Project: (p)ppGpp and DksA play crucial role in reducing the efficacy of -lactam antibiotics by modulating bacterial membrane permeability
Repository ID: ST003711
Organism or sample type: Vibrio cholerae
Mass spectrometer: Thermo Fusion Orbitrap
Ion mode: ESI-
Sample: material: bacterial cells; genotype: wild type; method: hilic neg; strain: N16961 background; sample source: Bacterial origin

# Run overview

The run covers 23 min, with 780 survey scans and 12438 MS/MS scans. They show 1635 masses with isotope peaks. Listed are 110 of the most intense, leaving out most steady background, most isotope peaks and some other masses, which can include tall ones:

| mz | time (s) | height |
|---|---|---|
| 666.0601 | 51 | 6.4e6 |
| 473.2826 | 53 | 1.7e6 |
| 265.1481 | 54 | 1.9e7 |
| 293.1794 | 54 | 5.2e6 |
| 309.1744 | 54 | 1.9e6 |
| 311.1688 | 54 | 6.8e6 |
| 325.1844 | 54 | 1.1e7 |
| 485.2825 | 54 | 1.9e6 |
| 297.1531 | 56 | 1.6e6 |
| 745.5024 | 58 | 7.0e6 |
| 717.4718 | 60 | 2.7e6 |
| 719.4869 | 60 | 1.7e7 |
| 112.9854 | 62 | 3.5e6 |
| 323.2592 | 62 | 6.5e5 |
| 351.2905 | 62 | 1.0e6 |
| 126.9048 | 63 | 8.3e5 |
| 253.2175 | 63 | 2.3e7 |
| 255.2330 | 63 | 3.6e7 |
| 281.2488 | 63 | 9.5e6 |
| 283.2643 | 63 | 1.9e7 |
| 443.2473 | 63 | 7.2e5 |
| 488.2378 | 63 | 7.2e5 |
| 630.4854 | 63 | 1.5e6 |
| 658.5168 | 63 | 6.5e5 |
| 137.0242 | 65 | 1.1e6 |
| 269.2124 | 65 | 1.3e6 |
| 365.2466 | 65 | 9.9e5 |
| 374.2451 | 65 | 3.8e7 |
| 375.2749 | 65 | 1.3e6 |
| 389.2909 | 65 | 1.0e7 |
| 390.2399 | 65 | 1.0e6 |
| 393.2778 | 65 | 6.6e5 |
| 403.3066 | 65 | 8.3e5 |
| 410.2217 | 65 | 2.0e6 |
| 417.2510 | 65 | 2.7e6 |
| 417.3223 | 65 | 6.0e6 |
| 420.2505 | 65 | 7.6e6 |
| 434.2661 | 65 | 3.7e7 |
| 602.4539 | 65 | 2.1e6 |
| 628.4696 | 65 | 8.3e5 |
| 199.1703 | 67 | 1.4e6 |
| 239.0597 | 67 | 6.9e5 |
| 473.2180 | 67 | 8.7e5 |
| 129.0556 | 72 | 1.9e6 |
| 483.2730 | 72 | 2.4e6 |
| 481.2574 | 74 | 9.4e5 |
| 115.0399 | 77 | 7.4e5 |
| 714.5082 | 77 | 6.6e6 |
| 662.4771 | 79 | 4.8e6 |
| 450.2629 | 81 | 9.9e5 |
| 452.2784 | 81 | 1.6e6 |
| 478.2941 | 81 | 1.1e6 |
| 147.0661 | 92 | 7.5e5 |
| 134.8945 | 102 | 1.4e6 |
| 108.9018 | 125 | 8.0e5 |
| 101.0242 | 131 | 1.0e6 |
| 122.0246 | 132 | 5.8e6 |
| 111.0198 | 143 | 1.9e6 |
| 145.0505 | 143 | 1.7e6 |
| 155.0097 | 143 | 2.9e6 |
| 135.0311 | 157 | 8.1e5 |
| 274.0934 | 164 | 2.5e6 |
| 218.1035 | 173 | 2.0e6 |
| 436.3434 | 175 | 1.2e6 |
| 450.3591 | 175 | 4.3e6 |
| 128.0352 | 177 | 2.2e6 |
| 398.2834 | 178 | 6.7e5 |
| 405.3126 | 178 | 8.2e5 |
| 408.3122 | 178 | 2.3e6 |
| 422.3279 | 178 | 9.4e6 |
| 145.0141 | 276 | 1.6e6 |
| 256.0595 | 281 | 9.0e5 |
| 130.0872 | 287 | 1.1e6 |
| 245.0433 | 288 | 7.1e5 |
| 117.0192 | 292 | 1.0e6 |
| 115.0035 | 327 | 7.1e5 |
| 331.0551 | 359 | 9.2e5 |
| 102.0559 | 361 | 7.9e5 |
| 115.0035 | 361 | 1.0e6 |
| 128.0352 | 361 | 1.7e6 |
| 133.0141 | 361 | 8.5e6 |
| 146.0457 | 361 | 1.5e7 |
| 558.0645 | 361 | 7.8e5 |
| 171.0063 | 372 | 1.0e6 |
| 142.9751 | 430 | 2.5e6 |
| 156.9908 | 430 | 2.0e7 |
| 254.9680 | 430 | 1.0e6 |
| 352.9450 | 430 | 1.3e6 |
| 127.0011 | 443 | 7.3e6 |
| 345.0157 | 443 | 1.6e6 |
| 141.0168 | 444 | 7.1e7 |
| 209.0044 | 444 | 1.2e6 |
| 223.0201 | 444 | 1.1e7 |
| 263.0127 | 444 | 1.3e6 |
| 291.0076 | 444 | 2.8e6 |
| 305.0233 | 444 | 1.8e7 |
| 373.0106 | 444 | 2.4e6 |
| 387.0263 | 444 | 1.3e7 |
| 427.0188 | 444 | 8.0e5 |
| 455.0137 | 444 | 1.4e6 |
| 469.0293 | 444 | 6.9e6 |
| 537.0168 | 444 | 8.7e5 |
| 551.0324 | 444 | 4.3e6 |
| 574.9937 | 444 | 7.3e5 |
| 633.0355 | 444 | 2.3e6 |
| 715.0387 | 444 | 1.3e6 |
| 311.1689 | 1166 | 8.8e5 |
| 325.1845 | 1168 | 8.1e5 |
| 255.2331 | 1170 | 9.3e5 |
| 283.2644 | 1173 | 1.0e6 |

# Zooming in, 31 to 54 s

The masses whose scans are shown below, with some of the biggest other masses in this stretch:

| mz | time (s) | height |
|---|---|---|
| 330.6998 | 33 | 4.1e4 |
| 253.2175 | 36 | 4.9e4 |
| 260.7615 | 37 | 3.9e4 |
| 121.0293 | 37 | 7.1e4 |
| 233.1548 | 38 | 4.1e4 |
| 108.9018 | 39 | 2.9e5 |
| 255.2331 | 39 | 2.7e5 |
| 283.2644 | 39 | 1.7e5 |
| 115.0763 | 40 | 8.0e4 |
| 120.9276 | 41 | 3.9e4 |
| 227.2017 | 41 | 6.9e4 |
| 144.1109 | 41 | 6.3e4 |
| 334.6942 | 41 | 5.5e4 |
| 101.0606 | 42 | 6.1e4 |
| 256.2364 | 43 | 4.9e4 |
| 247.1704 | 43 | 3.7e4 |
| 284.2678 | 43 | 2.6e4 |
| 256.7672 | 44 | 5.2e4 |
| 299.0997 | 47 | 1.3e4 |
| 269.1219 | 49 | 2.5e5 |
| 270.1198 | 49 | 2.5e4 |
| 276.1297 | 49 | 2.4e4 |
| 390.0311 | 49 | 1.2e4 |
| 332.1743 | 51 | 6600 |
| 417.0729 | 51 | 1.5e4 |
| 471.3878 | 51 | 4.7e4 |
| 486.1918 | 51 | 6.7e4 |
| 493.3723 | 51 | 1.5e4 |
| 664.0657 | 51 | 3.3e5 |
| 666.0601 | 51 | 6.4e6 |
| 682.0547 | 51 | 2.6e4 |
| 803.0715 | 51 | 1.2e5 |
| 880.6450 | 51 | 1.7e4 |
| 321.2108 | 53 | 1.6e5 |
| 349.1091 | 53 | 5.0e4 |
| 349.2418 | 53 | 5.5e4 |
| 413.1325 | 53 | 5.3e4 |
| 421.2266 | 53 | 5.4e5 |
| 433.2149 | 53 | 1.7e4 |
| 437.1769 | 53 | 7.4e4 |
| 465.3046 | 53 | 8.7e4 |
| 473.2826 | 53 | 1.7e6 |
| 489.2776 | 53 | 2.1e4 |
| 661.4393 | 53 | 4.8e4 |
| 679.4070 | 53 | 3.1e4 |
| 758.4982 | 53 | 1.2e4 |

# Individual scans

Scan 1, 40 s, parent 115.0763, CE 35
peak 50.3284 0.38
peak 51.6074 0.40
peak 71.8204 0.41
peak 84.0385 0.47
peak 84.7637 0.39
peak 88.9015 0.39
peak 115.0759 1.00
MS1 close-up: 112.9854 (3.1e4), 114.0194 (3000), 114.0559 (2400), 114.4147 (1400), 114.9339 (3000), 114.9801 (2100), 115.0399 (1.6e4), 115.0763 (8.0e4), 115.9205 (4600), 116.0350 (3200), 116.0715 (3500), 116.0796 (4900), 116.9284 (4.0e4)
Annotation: Ion formula probably C6H11O2-. This scan alone may not settle the call. Some main peaks are unassigned, so the spectrum may be mixed.

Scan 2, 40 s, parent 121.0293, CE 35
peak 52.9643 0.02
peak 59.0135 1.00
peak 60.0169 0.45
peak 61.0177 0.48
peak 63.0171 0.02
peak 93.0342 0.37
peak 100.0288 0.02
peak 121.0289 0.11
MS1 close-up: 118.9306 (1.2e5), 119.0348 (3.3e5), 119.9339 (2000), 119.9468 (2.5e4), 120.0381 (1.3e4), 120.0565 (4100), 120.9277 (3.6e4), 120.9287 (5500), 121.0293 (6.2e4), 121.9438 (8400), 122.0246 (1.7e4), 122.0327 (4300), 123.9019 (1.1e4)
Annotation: Ion C7H5O2-, likely [M-H]- of C7H6O2; structure open.

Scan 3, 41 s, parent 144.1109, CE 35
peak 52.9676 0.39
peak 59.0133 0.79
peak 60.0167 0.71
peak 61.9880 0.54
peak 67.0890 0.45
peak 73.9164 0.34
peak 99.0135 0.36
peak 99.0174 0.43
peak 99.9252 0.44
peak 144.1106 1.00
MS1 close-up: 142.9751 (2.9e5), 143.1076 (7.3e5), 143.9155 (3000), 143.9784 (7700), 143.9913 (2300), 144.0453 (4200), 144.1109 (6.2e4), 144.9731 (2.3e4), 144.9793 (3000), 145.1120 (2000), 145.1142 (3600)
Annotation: Ion formula probably C8H15O2-. What was isolated is the M+1 isotope of that ion.

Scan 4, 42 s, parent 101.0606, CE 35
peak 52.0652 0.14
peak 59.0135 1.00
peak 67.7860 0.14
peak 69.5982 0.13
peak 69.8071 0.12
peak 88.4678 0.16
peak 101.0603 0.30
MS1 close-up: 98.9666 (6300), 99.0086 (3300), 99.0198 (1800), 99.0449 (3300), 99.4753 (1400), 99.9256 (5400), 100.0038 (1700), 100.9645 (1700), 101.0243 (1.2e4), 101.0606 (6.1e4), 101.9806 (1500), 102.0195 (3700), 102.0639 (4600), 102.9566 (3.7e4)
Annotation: Ion C5H9O2-, likely [M-H]- of C5H10O2; structure open. This scan alone may not settle the call. (p = 0.72).
Peak formulas, by exact mass: 59.0135 C2H3O2- loss of C3H6 | 101.0603 C5H9O2- (precursor)

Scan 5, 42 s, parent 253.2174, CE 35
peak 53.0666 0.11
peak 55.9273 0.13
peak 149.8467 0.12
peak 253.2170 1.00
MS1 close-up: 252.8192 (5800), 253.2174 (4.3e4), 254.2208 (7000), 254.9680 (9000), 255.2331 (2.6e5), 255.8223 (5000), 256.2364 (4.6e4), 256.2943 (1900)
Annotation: Ion formula probably C16H29O2-.

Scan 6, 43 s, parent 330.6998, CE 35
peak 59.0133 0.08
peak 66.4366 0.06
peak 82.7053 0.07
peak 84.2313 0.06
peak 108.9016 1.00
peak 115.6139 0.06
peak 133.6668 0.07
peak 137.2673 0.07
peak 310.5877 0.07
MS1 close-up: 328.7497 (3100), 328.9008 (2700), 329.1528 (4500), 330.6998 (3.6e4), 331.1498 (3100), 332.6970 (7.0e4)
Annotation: Reads as inorganic or metal-containing ion. This scan alone may not settle the call. (p = 0.78)

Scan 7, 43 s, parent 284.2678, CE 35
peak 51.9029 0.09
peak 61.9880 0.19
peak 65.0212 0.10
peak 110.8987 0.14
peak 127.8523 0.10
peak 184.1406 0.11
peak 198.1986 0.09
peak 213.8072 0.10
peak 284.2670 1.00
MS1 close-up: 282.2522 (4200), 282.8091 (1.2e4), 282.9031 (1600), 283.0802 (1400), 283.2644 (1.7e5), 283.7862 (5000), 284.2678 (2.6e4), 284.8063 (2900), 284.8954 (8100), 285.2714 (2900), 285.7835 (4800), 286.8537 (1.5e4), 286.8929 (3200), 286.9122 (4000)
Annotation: Ion formula probably C18H35O2-. What was isolated is the M+1 isotope of that ion.

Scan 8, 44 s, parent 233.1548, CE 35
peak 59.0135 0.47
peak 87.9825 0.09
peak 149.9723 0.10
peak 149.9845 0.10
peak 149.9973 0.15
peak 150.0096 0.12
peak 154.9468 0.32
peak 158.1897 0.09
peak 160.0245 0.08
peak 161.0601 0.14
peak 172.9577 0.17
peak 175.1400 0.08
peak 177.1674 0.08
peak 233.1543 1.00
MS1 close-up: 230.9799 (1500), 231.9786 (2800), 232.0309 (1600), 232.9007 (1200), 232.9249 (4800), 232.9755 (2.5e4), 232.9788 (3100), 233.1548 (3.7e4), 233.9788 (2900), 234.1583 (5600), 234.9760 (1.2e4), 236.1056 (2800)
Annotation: Composition C15H21O2-; not identified further. This scan alone may not settle the call.

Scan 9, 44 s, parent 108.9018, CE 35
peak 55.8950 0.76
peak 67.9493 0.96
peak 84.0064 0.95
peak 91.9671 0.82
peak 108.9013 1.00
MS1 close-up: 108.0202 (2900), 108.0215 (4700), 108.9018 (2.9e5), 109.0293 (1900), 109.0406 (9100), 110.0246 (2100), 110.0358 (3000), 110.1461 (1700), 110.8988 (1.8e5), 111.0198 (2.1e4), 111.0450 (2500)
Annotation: Reads as inorganic or metal-containing ion. (p = 0.65)

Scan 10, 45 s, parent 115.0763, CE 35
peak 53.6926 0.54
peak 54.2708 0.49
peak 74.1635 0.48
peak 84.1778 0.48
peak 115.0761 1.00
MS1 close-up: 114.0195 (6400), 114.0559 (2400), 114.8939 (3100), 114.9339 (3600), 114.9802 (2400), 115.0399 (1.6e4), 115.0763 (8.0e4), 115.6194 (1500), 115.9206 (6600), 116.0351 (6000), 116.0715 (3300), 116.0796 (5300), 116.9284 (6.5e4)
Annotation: Ion formula probably C6H11O2-. This scan alone may not settle the call. Some main peaks are unassigned, so the spectrum may be mixed.

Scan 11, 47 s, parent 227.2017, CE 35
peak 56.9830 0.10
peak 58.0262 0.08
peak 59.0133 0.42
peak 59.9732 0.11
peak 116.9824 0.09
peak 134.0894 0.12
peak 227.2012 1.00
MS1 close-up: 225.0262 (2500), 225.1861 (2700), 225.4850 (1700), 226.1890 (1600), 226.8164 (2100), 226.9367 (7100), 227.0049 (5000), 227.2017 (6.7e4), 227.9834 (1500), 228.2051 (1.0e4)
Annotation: Composition C14H27O2-; not identified further.

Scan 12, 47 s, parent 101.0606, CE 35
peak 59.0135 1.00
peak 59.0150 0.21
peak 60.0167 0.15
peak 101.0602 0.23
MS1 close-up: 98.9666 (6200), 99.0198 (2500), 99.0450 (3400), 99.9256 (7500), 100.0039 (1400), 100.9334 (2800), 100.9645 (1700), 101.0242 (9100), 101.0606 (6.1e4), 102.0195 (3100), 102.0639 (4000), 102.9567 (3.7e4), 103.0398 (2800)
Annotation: Ion C5H9O2-, likely [M-H]- of C5H10O2; structure open. This scan alone may not settle the call. (p = 0.86).
Possible structures for C5H10O2 [M-H]- (probability): 0.14 Propyl acetate, CCCOC(C)=O | 0.05 Isopropyl acetate, CC(=O)OC(C)C | 0.03 Methyl butyrate, CCCC(=O)OC | 0.78 something else
Peak formulas, by exact mass: 59.0135 C2H3O2- loss of C3H6 | 101.0602 C5H9O2- (precursor)

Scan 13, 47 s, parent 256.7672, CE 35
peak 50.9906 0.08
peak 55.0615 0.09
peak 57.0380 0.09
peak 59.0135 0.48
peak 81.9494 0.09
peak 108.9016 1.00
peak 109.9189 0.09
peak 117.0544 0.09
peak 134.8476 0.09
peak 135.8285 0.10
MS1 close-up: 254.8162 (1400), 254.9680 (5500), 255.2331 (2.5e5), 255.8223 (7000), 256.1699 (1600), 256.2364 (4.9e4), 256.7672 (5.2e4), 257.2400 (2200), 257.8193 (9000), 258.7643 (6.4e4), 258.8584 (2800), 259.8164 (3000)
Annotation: Reads as inorganic or metal-containing ion. This scan alone may not settle the call. (p = 0.78) The spectrum may be mixed.

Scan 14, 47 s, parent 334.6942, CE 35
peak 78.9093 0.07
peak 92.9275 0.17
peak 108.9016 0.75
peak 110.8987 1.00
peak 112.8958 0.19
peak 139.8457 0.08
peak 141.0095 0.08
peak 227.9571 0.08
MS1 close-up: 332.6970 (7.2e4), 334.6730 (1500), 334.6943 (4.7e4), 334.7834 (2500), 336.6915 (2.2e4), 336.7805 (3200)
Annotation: Reads as inorganic or metal-containing ion. (p = 0.80)

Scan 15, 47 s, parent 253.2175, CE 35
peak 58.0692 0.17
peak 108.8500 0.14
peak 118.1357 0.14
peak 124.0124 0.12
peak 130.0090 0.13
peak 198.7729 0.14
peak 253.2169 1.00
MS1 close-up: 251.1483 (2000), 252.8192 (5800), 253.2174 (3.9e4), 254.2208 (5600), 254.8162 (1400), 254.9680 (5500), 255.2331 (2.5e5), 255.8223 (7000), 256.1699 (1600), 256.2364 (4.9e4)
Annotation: Ion formula probably C16H29O2-.

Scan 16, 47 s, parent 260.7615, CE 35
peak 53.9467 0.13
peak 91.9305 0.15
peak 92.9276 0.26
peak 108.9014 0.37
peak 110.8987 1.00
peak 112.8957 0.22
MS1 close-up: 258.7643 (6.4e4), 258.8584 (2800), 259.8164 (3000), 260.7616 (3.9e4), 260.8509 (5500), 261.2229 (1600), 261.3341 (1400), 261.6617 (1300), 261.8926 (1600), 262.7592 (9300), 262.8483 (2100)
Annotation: Reads as inorganic or metal-containing ion. This scan alone may not settle the call. (p = 0.78)

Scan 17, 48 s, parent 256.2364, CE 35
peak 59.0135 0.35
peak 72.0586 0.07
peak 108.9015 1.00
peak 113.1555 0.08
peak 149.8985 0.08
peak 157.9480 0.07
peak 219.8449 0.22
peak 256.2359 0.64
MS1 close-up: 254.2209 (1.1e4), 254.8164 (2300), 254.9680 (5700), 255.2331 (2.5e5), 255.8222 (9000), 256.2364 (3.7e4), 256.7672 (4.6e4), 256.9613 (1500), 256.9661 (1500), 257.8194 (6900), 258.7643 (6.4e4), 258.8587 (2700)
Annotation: Composition C16H31O2-; not identified further. What was isolated is the M+1 isotope of that ion. The spectrum may be mixed.

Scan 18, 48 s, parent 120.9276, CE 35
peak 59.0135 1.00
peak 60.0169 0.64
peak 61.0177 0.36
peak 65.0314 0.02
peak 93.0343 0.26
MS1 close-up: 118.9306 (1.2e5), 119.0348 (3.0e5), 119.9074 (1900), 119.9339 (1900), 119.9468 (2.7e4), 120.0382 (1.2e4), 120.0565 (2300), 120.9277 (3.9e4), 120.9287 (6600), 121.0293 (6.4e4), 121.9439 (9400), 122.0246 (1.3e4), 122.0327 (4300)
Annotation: Unassigned. The spectrum may be mixed.

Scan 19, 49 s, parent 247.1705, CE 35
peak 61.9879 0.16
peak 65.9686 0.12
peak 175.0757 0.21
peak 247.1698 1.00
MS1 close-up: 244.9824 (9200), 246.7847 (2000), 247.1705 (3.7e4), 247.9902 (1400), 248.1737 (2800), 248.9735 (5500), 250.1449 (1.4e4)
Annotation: Ion formula probably C16H23O2-.

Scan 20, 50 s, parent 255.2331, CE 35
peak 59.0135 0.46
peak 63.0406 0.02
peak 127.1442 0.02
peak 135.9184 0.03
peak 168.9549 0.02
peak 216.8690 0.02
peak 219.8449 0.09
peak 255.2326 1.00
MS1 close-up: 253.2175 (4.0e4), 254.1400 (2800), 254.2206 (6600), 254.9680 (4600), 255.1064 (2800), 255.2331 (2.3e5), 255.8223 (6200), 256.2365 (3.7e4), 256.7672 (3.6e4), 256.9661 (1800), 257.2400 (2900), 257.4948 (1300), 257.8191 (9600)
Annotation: Ion C16H31O2-, likely [M-H]- of C16H32O2; structure open. (p = 0.81).
Possible structures for C16H32O2 [M-H]- (probability): 0.09 Tetradecyl acetate, CCCCCCCCCCCCCCOC(C)=O | 0.04 tetradecan-2-yl acetate, CCCCCCCCCCCCC(C)OC(C)=O | 0.87 something else
Peak formulas, by exact mass: 59.0135 C2H3O2- | 255.2326 C16H31O2- (precursor)

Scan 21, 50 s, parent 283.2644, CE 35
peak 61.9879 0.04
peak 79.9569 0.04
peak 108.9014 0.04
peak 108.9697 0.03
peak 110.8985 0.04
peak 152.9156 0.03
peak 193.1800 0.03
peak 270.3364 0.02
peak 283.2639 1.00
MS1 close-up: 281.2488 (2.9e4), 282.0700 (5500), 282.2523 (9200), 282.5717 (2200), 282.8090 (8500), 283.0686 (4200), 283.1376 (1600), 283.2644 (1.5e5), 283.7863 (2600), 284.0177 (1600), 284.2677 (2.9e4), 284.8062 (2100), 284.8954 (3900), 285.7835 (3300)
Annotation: Ion formula probably C18H35O2-.

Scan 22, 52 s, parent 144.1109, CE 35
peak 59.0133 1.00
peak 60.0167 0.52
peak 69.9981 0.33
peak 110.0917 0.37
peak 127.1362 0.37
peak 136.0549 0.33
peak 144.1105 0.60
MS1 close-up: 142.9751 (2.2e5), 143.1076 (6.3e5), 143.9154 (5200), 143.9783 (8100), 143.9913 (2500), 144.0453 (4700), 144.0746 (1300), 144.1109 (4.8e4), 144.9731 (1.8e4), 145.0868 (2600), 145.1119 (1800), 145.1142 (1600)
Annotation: Ion formula probably C8H15O2-. What was isolated is the M+1 isotope of that ion.

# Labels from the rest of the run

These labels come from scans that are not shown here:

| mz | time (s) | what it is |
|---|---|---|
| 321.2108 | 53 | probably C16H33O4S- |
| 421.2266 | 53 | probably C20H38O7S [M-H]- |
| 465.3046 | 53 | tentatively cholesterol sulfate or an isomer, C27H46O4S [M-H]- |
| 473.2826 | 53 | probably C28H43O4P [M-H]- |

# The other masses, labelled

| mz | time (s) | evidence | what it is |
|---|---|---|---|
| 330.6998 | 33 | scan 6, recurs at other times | probably an inorganic or metal-containing ion (perhaps background, or a peak's tail) |
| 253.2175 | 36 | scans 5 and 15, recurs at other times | tentatively C16H29O2- (perhaps background, or a peak's tail) |
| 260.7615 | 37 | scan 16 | probably an inorganic or metal-containing ion |
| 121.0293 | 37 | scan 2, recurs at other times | probably C7H6O2 [M-H]- (perhaps background, or a peak's tail) |
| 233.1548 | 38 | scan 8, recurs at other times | probably C15H21O2- (perhaps background, or a peak's tail) |
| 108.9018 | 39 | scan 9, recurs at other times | probably an inorganic or metal-containing ion (perhaps background, or a peak's tail) |
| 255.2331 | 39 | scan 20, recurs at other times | probably C16H32O2 [M-H]- (perhaps background, or a peak's tail) |
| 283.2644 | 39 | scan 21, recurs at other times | tentatively C18H35O2- (perhaps background, or a peak's tail) |
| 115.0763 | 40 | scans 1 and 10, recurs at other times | tentatively C6H11O2- (the spectrum may be mixed) (perhaps background, or a peak's tail) |
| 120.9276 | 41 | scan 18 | no label |
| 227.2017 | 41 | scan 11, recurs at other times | probably C14H27O2- (perhaps background, or a peak's tail) |
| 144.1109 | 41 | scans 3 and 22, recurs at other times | perhaps an isotope peak of C8H15O2- (perhaps background, or a peak's tail) |
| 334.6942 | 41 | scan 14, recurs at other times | probably an inorganic or metal-containing ion (perhaps background, or a peak's tail) |
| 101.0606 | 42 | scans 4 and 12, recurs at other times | probably C5H10O2 [M-H]- (perhaps background, or a peak's tail) |
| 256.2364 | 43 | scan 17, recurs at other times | perhaps an isotope peak of C16H31O2- (perhaps background, or a peak's tail) |
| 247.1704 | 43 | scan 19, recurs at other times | tentatively C16H23O2- (perhaps background, or a peak's tail) |
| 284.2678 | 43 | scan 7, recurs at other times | perhaps an isotope peak of C18H35O2- (perhaps background, or a peak's tail) |
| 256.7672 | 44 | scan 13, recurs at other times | probably an inorganic or metal-containing ion (perhaps background, or a peak's tail) |
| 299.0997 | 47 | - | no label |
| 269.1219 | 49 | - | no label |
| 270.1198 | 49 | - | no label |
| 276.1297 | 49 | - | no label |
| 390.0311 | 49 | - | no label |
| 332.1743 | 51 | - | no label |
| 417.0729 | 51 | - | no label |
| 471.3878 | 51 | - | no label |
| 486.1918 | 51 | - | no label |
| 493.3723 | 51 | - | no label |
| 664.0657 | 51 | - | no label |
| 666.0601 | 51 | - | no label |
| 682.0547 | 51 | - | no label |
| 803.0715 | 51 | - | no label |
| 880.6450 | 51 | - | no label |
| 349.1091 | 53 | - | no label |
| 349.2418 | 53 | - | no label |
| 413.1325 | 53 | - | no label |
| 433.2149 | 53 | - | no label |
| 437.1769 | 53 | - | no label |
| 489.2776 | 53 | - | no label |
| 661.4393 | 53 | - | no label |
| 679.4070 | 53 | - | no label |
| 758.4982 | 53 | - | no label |